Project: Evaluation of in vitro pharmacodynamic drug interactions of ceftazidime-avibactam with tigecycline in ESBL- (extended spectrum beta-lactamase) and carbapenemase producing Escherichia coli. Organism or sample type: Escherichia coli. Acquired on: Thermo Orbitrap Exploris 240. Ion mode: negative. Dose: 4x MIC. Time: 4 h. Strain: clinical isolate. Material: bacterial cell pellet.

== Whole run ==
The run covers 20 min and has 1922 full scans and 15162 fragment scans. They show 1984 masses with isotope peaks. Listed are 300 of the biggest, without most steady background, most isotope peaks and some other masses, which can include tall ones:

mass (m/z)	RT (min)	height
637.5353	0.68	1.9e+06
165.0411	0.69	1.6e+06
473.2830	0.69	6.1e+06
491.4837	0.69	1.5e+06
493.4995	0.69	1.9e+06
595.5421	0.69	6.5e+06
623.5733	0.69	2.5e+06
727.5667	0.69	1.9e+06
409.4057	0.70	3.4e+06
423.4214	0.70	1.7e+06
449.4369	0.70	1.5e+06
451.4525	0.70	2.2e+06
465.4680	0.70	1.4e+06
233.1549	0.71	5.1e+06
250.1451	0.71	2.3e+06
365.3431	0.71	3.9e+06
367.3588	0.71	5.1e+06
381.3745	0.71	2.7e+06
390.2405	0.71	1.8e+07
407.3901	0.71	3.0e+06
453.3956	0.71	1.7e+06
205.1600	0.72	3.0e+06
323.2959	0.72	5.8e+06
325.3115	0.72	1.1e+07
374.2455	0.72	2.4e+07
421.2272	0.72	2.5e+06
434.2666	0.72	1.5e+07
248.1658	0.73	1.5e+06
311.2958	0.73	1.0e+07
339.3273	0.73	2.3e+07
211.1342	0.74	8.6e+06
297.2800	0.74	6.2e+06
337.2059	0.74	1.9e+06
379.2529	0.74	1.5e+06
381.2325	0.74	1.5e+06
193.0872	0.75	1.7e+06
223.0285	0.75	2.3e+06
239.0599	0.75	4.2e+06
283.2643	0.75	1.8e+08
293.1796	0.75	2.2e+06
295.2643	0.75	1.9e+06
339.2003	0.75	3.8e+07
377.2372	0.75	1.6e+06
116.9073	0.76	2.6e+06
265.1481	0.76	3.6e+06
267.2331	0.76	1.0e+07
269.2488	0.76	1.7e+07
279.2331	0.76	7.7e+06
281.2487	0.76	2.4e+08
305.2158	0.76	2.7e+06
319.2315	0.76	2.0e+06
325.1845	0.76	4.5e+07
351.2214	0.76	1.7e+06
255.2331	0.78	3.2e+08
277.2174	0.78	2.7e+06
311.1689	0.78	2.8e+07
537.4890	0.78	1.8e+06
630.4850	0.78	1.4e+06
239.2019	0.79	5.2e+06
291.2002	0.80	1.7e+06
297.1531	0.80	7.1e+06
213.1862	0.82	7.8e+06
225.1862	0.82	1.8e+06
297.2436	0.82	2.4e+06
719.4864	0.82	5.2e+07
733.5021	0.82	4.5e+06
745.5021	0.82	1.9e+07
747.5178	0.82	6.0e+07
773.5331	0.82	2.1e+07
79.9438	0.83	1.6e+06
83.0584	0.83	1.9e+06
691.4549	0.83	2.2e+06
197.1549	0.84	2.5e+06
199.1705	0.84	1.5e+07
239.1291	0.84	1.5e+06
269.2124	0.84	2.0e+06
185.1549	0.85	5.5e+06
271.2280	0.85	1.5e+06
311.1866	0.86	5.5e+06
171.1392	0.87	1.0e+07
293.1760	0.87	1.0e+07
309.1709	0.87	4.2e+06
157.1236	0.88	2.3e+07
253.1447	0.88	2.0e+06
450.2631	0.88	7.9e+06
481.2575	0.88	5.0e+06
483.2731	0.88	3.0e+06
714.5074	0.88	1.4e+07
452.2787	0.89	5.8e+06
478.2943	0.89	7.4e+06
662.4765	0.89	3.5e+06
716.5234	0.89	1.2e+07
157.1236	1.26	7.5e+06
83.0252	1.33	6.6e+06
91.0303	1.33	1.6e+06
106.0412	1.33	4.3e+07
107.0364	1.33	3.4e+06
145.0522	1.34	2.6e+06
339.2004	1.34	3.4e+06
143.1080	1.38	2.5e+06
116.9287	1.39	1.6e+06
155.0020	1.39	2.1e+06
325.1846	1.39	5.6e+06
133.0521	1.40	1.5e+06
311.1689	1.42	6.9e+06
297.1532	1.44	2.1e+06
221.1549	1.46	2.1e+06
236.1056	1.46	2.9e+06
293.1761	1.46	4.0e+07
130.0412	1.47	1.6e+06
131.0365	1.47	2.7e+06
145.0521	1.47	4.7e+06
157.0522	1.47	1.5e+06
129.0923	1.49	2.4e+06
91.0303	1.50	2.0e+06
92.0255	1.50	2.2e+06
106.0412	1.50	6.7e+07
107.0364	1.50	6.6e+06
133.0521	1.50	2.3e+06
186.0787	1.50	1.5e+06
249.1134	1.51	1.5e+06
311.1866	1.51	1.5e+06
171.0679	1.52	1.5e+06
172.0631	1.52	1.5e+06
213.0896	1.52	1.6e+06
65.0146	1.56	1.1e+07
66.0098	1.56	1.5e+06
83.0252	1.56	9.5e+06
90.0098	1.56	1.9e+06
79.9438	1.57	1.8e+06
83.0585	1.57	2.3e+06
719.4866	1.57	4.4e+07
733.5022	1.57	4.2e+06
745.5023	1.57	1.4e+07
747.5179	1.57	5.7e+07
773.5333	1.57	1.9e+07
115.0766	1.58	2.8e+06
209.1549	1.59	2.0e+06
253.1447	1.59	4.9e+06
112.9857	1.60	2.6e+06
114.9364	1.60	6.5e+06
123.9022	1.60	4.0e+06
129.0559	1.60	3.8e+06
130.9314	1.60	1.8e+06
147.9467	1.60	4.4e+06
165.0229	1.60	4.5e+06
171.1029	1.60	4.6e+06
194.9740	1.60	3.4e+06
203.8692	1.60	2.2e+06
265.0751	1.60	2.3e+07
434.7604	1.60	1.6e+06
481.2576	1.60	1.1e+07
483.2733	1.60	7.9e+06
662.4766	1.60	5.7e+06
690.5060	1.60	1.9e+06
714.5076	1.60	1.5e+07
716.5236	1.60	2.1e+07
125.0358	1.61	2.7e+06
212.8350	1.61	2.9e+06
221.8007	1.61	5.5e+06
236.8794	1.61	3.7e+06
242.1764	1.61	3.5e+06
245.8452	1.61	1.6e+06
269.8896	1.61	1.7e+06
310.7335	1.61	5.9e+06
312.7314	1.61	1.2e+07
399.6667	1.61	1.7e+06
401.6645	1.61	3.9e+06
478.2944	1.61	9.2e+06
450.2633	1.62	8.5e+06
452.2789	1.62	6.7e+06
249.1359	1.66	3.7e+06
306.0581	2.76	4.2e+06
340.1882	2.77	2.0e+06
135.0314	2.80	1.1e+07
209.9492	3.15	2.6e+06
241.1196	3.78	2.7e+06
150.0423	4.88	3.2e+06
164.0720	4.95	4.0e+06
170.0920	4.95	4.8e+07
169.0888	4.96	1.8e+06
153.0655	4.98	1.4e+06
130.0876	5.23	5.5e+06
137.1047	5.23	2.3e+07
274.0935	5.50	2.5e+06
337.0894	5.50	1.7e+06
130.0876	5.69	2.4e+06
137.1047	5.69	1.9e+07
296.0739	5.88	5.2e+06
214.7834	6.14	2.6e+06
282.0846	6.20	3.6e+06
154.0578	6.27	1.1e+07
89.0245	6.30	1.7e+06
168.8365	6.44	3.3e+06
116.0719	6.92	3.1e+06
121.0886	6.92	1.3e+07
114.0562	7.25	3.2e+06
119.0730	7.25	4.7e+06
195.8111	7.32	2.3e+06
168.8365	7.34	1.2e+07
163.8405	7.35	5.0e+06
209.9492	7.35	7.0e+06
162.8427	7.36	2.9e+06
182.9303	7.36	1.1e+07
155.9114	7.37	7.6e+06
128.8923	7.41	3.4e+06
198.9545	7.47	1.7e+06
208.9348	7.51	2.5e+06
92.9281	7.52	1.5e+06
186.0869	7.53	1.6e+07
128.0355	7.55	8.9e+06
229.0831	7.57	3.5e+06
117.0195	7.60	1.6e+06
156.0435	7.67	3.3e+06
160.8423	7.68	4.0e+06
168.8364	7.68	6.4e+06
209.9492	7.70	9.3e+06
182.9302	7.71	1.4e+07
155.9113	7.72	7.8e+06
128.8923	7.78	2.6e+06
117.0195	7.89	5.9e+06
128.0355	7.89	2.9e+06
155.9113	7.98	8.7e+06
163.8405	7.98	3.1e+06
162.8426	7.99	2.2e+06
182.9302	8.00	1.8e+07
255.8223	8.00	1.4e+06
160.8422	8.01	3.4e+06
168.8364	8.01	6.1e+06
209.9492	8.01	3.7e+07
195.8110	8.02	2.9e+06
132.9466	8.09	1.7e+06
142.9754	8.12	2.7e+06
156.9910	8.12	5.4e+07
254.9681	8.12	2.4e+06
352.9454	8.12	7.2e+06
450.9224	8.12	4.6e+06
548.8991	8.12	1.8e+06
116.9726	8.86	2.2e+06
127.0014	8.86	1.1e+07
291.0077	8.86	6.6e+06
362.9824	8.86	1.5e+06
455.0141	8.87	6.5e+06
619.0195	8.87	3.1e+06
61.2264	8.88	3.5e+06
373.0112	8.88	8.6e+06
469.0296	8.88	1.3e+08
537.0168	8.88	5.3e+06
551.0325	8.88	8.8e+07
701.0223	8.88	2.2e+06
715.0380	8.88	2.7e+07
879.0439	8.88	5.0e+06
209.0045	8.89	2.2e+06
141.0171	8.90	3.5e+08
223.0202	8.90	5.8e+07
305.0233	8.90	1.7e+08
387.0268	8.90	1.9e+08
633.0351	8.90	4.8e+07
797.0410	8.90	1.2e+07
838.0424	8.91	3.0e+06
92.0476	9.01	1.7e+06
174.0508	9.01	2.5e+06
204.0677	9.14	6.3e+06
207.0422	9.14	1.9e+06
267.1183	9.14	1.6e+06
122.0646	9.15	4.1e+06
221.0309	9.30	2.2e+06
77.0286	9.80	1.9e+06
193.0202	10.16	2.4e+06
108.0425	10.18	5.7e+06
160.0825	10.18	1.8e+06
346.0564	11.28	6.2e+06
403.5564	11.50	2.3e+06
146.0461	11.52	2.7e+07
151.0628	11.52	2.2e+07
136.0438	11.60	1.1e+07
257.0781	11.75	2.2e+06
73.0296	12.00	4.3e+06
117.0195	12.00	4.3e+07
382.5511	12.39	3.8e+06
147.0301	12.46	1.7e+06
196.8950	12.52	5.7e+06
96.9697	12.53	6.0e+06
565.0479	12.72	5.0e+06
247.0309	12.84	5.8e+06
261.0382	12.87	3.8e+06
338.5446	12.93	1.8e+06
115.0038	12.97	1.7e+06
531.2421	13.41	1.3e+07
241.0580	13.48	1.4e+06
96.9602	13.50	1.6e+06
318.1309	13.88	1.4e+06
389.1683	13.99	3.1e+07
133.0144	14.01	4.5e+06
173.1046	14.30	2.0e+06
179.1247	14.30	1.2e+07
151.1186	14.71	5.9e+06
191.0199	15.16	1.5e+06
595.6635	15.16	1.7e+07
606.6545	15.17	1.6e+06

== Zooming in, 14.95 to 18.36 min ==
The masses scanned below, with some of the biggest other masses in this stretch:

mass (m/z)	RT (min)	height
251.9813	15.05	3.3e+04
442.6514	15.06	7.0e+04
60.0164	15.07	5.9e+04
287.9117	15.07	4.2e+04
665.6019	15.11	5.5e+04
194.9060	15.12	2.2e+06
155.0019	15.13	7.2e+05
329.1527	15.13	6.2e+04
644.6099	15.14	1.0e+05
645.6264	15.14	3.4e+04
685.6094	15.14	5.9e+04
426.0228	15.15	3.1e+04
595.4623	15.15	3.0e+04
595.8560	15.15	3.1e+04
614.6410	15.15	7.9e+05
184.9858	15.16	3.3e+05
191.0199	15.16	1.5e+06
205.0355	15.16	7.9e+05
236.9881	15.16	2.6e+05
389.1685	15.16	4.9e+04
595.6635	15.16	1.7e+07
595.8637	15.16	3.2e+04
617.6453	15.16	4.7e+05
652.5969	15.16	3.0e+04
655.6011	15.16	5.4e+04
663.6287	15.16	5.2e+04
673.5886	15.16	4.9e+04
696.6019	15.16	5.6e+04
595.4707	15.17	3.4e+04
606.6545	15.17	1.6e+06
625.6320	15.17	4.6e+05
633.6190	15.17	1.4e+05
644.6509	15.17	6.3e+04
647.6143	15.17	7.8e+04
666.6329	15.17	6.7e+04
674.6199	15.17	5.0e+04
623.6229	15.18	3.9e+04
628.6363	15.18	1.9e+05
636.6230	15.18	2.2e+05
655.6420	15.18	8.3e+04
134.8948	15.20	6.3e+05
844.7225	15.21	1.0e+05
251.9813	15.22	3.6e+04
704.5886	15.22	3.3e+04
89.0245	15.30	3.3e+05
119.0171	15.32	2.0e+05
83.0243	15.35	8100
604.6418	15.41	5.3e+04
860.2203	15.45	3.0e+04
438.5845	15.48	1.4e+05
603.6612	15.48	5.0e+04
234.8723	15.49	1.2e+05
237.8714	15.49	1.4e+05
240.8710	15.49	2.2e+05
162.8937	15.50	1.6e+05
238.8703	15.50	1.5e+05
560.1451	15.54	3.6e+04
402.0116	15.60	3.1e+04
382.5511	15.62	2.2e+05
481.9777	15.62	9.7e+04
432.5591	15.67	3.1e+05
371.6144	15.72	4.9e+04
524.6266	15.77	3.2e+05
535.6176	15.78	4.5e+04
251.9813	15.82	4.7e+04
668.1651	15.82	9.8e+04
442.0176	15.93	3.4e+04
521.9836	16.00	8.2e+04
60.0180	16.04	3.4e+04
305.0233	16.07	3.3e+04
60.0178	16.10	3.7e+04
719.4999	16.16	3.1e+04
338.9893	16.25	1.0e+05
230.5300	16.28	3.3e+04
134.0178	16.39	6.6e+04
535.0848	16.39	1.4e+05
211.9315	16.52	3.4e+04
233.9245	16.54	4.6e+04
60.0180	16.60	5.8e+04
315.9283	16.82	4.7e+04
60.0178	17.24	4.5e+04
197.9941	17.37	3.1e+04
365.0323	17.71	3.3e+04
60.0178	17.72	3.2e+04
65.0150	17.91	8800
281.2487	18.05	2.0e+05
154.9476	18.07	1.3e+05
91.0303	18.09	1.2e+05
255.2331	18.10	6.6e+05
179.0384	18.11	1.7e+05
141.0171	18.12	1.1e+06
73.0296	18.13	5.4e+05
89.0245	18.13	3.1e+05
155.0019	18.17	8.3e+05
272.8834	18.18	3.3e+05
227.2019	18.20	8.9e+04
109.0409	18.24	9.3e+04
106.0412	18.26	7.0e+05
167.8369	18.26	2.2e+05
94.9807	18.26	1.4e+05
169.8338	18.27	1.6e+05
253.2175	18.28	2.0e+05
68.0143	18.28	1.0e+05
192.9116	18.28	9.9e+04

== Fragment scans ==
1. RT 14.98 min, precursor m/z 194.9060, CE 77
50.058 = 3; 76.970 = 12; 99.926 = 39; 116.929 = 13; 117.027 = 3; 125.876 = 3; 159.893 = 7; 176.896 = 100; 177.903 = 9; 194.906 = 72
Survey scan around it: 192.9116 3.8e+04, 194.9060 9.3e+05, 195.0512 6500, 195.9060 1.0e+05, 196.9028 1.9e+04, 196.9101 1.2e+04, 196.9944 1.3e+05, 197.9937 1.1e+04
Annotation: Likely inorganic or metal-containing ion.

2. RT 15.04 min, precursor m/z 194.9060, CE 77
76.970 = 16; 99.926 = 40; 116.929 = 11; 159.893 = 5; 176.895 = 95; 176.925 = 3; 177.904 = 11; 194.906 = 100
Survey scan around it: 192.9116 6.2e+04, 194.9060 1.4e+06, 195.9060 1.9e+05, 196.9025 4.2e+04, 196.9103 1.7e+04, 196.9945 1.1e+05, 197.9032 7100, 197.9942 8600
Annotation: Likely inorganic or metal-containing ion.

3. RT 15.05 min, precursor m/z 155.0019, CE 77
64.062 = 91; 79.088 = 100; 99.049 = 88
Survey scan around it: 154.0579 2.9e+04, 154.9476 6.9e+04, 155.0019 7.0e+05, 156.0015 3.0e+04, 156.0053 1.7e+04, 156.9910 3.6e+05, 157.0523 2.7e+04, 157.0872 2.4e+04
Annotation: Best ion formula, uncertain: C3H7O5S-. A better scan would help confirm this.

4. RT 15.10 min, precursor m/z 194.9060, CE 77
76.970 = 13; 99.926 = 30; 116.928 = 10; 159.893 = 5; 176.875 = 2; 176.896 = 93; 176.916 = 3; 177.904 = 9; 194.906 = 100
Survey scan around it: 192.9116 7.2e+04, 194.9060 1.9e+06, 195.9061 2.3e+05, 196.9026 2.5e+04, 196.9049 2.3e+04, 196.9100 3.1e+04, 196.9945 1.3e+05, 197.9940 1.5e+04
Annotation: Likely inorganic or metal-containing ion.

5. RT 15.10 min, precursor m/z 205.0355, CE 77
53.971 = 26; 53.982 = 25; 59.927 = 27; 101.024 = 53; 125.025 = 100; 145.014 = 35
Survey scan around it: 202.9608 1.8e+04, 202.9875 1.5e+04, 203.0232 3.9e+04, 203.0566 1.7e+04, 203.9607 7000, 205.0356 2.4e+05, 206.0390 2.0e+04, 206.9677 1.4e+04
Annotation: The ion is C7H9O7-.
Peak formulas, by exact mass: 145.014: C5H5O5-; 125.025: C6H5O3-; 101.024: C4H5O3-

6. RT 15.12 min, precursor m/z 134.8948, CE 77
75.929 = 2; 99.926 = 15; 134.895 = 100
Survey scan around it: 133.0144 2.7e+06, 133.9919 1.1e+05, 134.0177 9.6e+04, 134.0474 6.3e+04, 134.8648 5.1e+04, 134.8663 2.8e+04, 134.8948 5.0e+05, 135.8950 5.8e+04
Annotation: Likely inorganic or metal-containing ion. A better scan would help confirm this.

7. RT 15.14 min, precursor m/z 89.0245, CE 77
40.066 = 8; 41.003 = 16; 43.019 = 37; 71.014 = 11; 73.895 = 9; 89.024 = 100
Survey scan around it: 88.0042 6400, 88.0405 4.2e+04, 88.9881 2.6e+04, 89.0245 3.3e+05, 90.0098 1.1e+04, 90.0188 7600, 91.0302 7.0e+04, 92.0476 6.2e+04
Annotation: The ion is C3H5O3-.
Peak formulas, by exact mass: 89.024: C3H5O3- precursor; 71.014: C3H3O2-; 43.019: C2H3O-; 41.003: C2HO-

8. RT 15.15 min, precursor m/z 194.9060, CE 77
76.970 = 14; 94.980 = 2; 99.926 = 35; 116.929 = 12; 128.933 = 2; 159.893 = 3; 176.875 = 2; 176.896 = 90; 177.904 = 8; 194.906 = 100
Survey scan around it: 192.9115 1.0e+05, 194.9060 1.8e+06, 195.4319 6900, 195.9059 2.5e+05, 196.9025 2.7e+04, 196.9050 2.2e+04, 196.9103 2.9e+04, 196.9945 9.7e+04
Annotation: Likely inorganic or metal-containing ion.

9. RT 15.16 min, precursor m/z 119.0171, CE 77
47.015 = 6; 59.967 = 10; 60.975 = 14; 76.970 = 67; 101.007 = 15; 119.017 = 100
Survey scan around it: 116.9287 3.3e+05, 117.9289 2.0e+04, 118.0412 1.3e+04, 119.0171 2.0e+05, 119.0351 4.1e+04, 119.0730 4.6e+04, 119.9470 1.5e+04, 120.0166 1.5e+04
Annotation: Best ion formula, uncertain: C4H7O2S-. Likely class: Sulfonyls.
Peak formulas, by exact mass: 119.017: C4H7O2S- precursor; 101.007: C4H5OS-; 76.970: CHO2S-; 60.975: CHOS-; 47.015: CH3O2-

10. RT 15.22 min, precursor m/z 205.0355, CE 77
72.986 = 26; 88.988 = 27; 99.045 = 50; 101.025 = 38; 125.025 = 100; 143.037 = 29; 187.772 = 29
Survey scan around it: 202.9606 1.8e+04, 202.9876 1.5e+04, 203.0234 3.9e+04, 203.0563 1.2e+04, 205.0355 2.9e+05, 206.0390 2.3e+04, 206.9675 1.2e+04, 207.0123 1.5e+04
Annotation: C7H9O7-; most likely C7H10O7 as [M-H]-. No structure assigned. Likely class: Carboxylic acids and derivatives.
Chance of each structure for C7H10O7 [M-H]-: 3-(carboxymethyl)-3-hydroxypentanedioic acid, O=C(O)CC(O)(CC(=O)O)CC(=O)O, p=0.29; Homocitric acid, O=C(O)CCC(O)(CC(=O)O)C(=O)O, p=0.26; not listed, p=0.45
Peak formulas, by exact mass: 125.025: C6H5O3-; 101.025: C4H5O3-; 99.045: C5H7O2-; 88.988: C2HO4-

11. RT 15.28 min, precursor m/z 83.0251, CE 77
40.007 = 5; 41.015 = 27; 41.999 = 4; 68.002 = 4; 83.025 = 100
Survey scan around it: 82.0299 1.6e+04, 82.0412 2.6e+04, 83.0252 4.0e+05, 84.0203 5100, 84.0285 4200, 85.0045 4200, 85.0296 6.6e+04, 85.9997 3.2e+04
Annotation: C3H3N2O-; most likely C3H4N2O as [M-H]-. No structure assigned.
Chance of each structure for C3H4N2O [M-H]-: N-cyanoacetamide, CC(=O)NC#N, p=0.43; not listed, p=0.57
Peak formulas, by exact mass: 83.025: C3H3N2O- precursor; 68.002: C2N2O-•; 41.999: CNO-

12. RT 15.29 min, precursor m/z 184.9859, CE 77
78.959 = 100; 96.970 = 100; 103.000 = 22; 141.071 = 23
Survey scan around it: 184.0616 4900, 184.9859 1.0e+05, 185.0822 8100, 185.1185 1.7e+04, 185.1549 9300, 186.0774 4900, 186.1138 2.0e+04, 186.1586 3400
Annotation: C3H6O7P-; most likely C3H7O7P as [M-H]-. No structure assigned.
Chance of each structure for C3H7O7P [M-H]-: 3-phosphoglyceric acid, O=C(O)C(O)COP(=O)(O)O, p=0.21; 2-phosphoglyceric acid, O=C(O)C(CO)OP(=O)(O)O, p=0.12; not listed, p=0.67
Peak formulas, by exact mass: 96.970: H2O4P-; 78.959: O3P-

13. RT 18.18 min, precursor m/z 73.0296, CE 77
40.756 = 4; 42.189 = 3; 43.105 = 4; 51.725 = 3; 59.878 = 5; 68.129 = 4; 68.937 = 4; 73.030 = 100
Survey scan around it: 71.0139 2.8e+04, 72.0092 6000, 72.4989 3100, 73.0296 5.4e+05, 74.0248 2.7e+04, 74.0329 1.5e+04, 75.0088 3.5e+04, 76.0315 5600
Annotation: Best ion formula, uncertain: C3H5O2-. A better scan would help confirm this.

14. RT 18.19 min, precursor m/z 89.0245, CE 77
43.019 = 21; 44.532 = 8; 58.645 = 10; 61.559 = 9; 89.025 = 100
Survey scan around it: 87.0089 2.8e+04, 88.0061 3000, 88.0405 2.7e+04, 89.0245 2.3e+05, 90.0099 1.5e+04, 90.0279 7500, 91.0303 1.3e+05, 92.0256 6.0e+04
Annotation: The ion is C3H5O3-. A better scan would help confirm this.

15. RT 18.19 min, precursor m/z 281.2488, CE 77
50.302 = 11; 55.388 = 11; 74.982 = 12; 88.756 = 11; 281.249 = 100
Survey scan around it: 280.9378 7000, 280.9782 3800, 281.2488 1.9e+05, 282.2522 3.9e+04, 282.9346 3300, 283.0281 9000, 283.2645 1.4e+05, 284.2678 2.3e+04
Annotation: The ion is C18H33O2-. A better scan would help confirm this.

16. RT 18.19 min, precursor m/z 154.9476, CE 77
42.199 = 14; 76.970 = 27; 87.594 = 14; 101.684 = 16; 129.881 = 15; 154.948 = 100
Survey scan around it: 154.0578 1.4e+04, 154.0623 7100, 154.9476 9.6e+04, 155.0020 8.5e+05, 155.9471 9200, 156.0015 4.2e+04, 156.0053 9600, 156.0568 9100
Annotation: Best ion formula, uncertain: C2H3O4S2-. A better scan would help confirm this. The spectrum may be mixed.

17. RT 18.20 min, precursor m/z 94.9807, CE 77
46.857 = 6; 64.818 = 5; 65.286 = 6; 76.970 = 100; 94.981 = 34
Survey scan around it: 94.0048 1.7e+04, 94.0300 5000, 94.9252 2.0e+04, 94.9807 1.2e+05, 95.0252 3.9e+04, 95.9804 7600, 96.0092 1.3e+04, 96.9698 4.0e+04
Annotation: The ion is CH3O3S-. A better scan would help confirm this.
Chance of each structure for CH4O3S [M-H]-: Methanesulfonic acid, CS(=O)(=O)O, p=0.26; C=S(=O)(O)O, p=0.06; hydroxymethanesulfinic acid, O=S(O)CO, p=0.03; not listed, p=0.65
Peak formulas, by exact mass: 94.981: CH3O3S- precursor; 76.970: CHO2S-

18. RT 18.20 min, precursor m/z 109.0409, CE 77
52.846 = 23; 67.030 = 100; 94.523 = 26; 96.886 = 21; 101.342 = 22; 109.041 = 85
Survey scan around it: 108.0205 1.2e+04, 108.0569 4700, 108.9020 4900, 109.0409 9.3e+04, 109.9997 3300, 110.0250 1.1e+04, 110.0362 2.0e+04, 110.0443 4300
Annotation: C5H5N2O-; most likely C5H6N2O as [M-H]-. No structure assigned. A better scan would help confirm this.
Chance of each structure for C5H6N2O [M-H]-: N-[(Z)-2-cyanoethenyl]acetamide, CC(=O)NC=CC#N, p=0.39; N-(1-cyanoethenyl)acetamide, C=C(C#N)NC(C)=O, p=0.07; not listed, p=0.54
Peak formulas, by exact mass: 109.041: C5H5N2O- precursor; 67.030: C3H3N2-

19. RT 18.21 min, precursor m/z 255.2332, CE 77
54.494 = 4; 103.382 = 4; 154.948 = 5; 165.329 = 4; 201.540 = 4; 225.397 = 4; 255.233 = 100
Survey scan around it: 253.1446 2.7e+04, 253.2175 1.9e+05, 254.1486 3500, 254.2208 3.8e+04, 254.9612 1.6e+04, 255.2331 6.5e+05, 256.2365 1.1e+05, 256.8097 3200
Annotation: The ion is C16H31O2-. A better scan would help confirm this.

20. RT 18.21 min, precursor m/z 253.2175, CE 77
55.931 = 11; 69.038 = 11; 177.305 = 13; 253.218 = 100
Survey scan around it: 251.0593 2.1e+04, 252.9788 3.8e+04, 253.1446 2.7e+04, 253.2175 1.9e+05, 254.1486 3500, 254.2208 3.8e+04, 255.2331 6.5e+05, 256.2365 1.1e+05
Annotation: Best ion formula, uncertain: C16H29O2-. A better scan would help confirm this.

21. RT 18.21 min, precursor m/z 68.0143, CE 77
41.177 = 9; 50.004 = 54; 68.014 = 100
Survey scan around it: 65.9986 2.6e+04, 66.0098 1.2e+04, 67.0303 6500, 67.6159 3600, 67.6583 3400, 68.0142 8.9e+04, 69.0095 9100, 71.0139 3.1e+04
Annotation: C3H2NO-; most likely C3H3NO as [M-H]-. No structure assigned. A better scan would help confirm this.
Chance of each structure for C3H3NO [M-H]-: 2-aminocycloprop-2-en-1-one, Nc1cc1=O, p=0.11; Propiolamide, C#CC(N)=O, p=0.08; 3-iminoprop-2-enal, N=C=CC=O, p=0.06; Isoxazole, c1cnoc1, p=0.03; not listed, p=0.72
Peak formulas, by exact mass: 68.014: C3H2NO- precursor; 50.004: C3N-

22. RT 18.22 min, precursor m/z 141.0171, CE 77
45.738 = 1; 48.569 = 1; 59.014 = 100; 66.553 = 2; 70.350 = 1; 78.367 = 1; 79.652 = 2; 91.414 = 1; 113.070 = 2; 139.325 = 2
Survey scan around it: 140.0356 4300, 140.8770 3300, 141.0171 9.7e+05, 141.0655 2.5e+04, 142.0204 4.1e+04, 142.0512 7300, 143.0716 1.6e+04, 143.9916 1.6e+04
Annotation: Best ion formula, uncertain: C4H6NaO4-. This ion alone may not settle the call.
Peak formulas, by exact mass: 59.014: C2H3O2-

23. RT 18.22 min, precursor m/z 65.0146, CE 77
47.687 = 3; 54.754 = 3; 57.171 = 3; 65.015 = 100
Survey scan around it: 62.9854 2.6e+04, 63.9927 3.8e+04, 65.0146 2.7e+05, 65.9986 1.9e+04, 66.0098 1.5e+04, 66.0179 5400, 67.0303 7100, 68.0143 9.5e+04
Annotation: The ion is C3HN2-. A better scan would help confirm this.

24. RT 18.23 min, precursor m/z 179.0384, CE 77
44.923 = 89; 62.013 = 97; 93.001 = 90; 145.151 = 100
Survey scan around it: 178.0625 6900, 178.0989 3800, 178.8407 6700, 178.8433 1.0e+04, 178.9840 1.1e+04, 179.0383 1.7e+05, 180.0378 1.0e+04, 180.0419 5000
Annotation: Best ion formula, uncertain: C6H11O4S-. Much of the strong signal is not assigned to this ion.

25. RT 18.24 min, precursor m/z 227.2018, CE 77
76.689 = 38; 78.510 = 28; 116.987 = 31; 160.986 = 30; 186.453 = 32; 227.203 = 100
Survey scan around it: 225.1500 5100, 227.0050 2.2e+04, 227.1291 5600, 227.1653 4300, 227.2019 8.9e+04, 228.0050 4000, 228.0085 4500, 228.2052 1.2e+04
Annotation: The ion is C14H27O2-. A better scan would help confirm this. Much of the strong signal is not assigned to this ion.

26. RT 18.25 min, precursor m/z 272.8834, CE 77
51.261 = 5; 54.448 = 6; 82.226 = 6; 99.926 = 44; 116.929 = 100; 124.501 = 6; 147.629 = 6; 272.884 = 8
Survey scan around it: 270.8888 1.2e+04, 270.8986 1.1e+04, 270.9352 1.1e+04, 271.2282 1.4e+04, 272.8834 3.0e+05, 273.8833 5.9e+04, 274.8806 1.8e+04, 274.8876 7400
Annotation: Likely inorganic or metal-containing ion. A better scan would help confirm this.

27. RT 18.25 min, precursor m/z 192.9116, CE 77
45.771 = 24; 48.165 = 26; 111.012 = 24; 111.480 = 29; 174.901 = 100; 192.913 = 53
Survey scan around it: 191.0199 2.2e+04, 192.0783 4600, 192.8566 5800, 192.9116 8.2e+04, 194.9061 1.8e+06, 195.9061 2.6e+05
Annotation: Likely inorganic or metal-containing ion. A better scan would help confirm this.

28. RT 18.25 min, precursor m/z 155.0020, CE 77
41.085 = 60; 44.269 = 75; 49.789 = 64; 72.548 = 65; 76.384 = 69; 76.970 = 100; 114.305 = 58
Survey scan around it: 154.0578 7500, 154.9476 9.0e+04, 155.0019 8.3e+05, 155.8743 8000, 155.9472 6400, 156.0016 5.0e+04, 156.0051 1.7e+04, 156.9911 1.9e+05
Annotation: The ion is C3H7O5S-. A better scan would help confirm this.

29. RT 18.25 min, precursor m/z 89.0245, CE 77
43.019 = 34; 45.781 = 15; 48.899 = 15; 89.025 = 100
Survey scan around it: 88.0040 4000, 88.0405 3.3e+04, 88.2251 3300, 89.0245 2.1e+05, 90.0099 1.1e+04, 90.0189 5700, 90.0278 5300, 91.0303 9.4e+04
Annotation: The ion is C3H5O3-. A better scan would help confirm this.
Peak formulas, by exact mass: 89.025: C3H5O3- precursor; 43.019: C2H3O-

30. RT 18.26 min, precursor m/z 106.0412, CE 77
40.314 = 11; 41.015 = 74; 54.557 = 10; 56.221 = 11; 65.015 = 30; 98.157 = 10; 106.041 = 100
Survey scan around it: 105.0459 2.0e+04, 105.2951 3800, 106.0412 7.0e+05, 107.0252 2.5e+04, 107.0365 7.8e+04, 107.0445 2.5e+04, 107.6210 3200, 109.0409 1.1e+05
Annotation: C5H4N3-; most likely C5H5N3 as [M-H]-. No structure assigned.
Chance of each structure for C5H5N3 [M-H]-: 5-ethynyl-1H-imidazol-2-amine, C#Cc1cnc(N)[nH]1, p=0.10; CC(CC#N)=NC#N (in silico), p=0.04; not listed, p=0.86
Peak formulas, by exact mass: 106.041: C5H4N3- precursor; 65.015: C3HN2-

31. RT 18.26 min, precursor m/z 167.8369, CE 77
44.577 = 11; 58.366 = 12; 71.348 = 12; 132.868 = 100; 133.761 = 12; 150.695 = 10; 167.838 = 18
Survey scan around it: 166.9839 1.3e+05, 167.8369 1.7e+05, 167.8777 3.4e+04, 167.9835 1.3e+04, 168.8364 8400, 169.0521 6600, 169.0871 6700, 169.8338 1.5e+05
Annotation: Likely inorganic or metal-containing ion. A better scan would help confirm this.

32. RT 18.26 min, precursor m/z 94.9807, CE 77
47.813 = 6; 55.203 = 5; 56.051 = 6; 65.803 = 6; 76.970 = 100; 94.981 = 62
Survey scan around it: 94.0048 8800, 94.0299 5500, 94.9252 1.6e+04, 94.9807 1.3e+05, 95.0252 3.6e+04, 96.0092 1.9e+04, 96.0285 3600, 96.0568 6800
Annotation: The ion is CH3O3S-. A better scan would help confirm this.
Chance of each structure for CH4O3S [M-H]-: Methanesulfonic acid, CS(=O)(=O)O, p=0.22; C=S(=O)(O)O, p=0.06; hydroxymethanesulfinic acid, O=S(O)CO, p=0.03; not listed, p=0.69
Peak formulas, by exact mass: 94.981: CH3O3S- precursor; 76.970: CHO2S-

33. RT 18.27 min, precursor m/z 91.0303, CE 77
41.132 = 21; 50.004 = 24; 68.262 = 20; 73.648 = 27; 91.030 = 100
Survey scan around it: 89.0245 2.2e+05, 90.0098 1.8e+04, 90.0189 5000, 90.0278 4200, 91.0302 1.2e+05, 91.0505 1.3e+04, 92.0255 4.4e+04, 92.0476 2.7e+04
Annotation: The ion is C5H3N2-. A better scan would help confirm this.

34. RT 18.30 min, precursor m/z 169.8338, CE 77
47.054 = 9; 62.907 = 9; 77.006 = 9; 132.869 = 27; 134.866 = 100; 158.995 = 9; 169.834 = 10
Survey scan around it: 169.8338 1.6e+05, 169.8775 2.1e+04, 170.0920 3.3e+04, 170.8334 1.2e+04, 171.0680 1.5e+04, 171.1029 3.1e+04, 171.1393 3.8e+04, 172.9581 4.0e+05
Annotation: Likely inorganic or metal-containing ion. A better scan would help confirm this.

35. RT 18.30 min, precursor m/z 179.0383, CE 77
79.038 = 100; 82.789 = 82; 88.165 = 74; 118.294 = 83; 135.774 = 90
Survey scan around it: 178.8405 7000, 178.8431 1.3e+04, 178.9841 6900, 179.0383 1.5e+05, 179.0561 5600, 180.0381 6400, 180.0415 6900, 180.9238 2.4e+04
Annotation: Best ion formula, uncertain: C6H11O4S-. A better scan would help confirm this. Much of the strong signal is not assigned to this ion.

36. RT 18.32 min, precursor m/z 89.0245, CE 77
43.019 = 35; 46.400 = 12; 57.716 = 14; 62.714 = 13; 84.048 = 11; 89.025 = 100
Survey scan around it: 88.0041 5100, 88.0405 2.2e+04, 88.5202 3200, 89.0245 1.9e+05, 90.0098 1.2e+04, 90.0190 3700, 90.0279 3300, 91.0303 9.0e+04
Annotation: The ion is C3H5O3-. A better scan would help confirm this.

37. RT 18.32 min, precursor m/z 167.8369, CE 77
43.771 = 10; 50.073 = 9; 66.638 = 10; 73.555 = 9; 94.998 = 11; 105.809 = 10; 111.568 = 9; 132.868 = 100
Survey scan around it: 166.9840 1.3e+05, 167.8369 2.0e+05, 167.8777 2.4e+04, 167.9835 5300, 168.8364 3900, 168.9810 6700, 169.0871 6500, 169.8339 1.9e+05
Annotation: Likely inorganic or metal-containing ion. A better scan would help confirm this.

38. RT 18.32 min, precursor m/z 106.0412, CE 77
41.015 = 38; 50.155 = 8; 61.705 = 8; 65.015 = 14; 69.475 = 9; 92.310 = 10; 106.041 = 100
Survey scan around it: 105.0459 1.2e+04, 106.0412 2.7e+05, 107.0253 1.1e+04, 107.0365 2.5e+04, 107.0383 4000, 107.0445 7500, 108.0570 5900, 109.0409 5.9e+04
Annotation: C5H4N3-; most likely C5H5N3 as [M-H]-. No structure assigned.
Chance of each structure for C5H5N3 [M-H]-: 5-ethynyl-1H-imidazol-2-amine, C#Cc1cnc(N)[nH]1, p=0.10; CC(CC#N)=NC#N (in silico), p=0.04; not listed, p=0.86
Peak formulas, by exact mass: 106.041: C5H4N3- precursor; 65.015: C3HN2-

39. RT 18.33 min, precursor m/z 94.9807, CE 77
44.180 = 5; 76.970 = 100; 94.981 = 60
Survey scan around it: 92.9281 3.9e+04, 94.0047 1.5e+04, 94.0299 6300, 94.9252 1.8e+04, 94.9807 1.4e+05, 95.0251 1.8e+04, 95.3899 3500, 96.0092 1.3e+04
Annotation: The ion is CH3O3S-. A better scan would help confirm this.
Chance of each structure for CH4O3S [M-H]-: Methanesulfonic acid, CS(=O)(=O)O, p=0.26; C=S(=O)(O)O, p=0.06; hydroxymethanesulfinic acid, O=S(O)CO, p=0.03; not listed, p=0.65
Peak formulas, by exact mass: 94.981: CH3O3S- precursor; 76.970: CHO2S-

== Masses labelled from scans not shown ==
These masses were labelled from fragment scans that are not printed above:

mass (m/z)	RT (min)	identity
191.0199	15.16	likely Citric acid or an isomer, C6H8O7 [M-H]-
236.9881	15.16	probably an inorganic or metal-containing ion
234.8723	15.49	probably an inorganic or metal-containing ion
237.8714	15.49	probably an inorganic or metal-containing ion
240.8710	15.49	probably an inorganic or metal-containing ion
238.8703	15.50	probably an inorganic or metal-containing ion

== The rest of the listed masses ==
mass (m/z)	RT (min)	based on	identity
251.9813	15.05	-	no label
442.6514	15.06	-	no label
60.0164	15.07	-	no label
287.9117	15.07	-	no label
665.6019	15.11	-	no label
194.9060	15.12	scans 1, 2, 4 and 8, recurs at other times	probably an inorganic or metal-containing ion (perhaps background, or a peak's tail)
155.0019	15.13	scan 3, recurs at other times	tentatively C3H7O5S- (perhaps background, or a peak's tail)
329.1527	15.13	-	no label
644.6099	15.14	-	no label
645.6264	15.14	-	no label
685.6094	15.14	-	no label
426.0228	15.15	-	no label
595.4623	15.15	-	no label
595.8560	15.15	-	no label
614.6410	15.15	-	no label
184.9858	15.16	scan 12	probably C3H7O7P [M-H]-
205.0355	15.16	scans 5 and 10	probably C7H10O7 [M-H]-
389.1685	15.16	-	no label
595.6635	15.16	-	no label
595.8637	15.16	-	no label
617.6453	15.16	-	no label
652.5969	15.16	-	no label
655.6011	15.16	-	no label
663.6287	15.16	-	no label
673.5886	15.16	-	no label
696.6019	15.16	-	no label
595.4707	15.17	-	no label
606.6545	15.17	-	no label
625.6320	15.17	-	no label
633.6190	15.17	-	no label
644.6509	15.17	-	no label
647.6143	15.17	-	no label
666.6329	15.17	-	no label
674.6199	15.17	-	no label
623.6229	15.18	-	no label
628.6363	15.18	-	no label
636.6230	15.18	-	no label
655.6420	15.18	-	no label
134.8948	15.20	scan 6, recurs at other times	probably an inorganic or metal-containing ion (perhaps background, or a peak's tail)
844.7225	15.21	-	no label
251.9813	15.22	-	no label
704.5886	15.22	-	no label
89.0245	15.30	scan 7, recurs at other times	C3H5O3- (perhaps background, or a peak's tail)
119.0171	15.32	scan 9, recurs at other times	tentatively C4H7O2S- (perhaps background, or a peak's tail)
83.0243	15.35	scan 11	probably C3H4N2O [M-H]-
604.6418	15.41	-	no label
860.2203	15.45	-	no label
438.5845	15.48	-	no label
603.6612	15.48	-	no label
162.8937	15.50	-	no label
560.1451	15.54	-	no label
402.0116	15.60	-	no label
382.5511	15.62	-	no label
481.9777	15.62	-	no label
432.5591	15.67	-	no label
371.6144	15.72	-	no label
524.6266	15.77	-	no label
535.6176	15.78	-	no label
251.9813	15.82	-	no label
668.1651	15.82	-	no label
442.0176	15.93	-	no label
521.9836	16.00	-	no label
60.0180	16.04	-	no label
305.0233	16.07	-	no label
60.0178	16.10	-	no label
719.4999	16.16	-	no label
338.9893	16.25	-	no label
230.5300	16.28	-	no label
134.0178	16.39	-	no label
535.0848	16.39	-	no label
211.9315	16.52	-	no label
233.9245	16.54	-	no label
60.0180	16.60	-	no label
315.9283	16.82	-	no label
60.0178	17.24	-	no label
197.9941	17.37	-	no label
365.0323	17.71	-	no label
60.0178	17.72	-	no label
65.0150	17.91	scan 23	probably C3HN2-
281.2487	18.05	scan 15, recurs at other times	probably C18H33O2- (perhaps background, or a peak's tail)
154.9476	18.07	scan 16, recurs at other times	tentatively C2H3O4S2- (the spectrum may be mixed) (perhaps background, or a peak's tail)
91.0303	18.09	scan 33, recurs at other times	probably C5H3N2- (perhaps background, or a peak's tail)
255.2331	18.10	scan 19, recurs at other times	probably C16H31O2- (perhaps background, or a peak's tail)
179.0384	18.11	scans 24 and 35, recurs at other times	tentatively C6H11O4S- (the spectrum may be mixed) (perhaps background, or a peak's tail)
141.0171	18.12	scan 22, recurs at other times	tentatively C4H6NaO4- (perhaps background, or a peak's tail)
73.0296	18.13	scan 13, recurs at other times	tentatively C3H5O2- (perhaps background, or a peak's tail)
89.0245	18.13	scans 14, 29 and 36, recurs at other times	probably C3H5O3- (perhaps background, or a peak's tail)
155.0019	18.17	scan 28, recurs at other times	probably C3H7O5S- (perhaps background, or a peak's tail)
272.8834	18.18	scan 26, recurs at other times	probably an inorganic or metal-containing ion (perhaps background, or a peak's tail)
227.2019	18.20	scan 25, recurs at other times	probably C14H27O2- (the spectrum may be mixed) (perhaps background, or a peak's tail)
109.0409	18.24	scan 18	probably C5H6N2O [M-H]-
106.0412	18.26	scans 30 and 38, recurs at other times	probably C5H5N3 [M-H]- (perhaps background, or a peak's tail)
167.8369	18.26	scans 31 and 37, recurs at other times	probably an inorganic or metal-containing ion (perhaps background, or a peak's tail)
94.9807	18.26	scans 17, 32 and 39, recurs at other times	probably CH3O3S- (perhaps background, or a peak's tail)
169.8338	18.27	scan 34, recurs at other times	probably an inorganic or metal-containing ion (perhaps background, or a peak's tail)
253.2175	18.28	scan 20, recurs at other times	tentatively C16H29O2- (perhaps background, or a peak's tail)
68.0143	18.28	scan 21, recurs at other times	probably C3H3NO [M-H]- (perhaps background, or a peak's tail)
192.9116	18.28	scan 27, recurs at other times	probably an inorganic or metal-containing ion (perhaps background, or a peak's tail)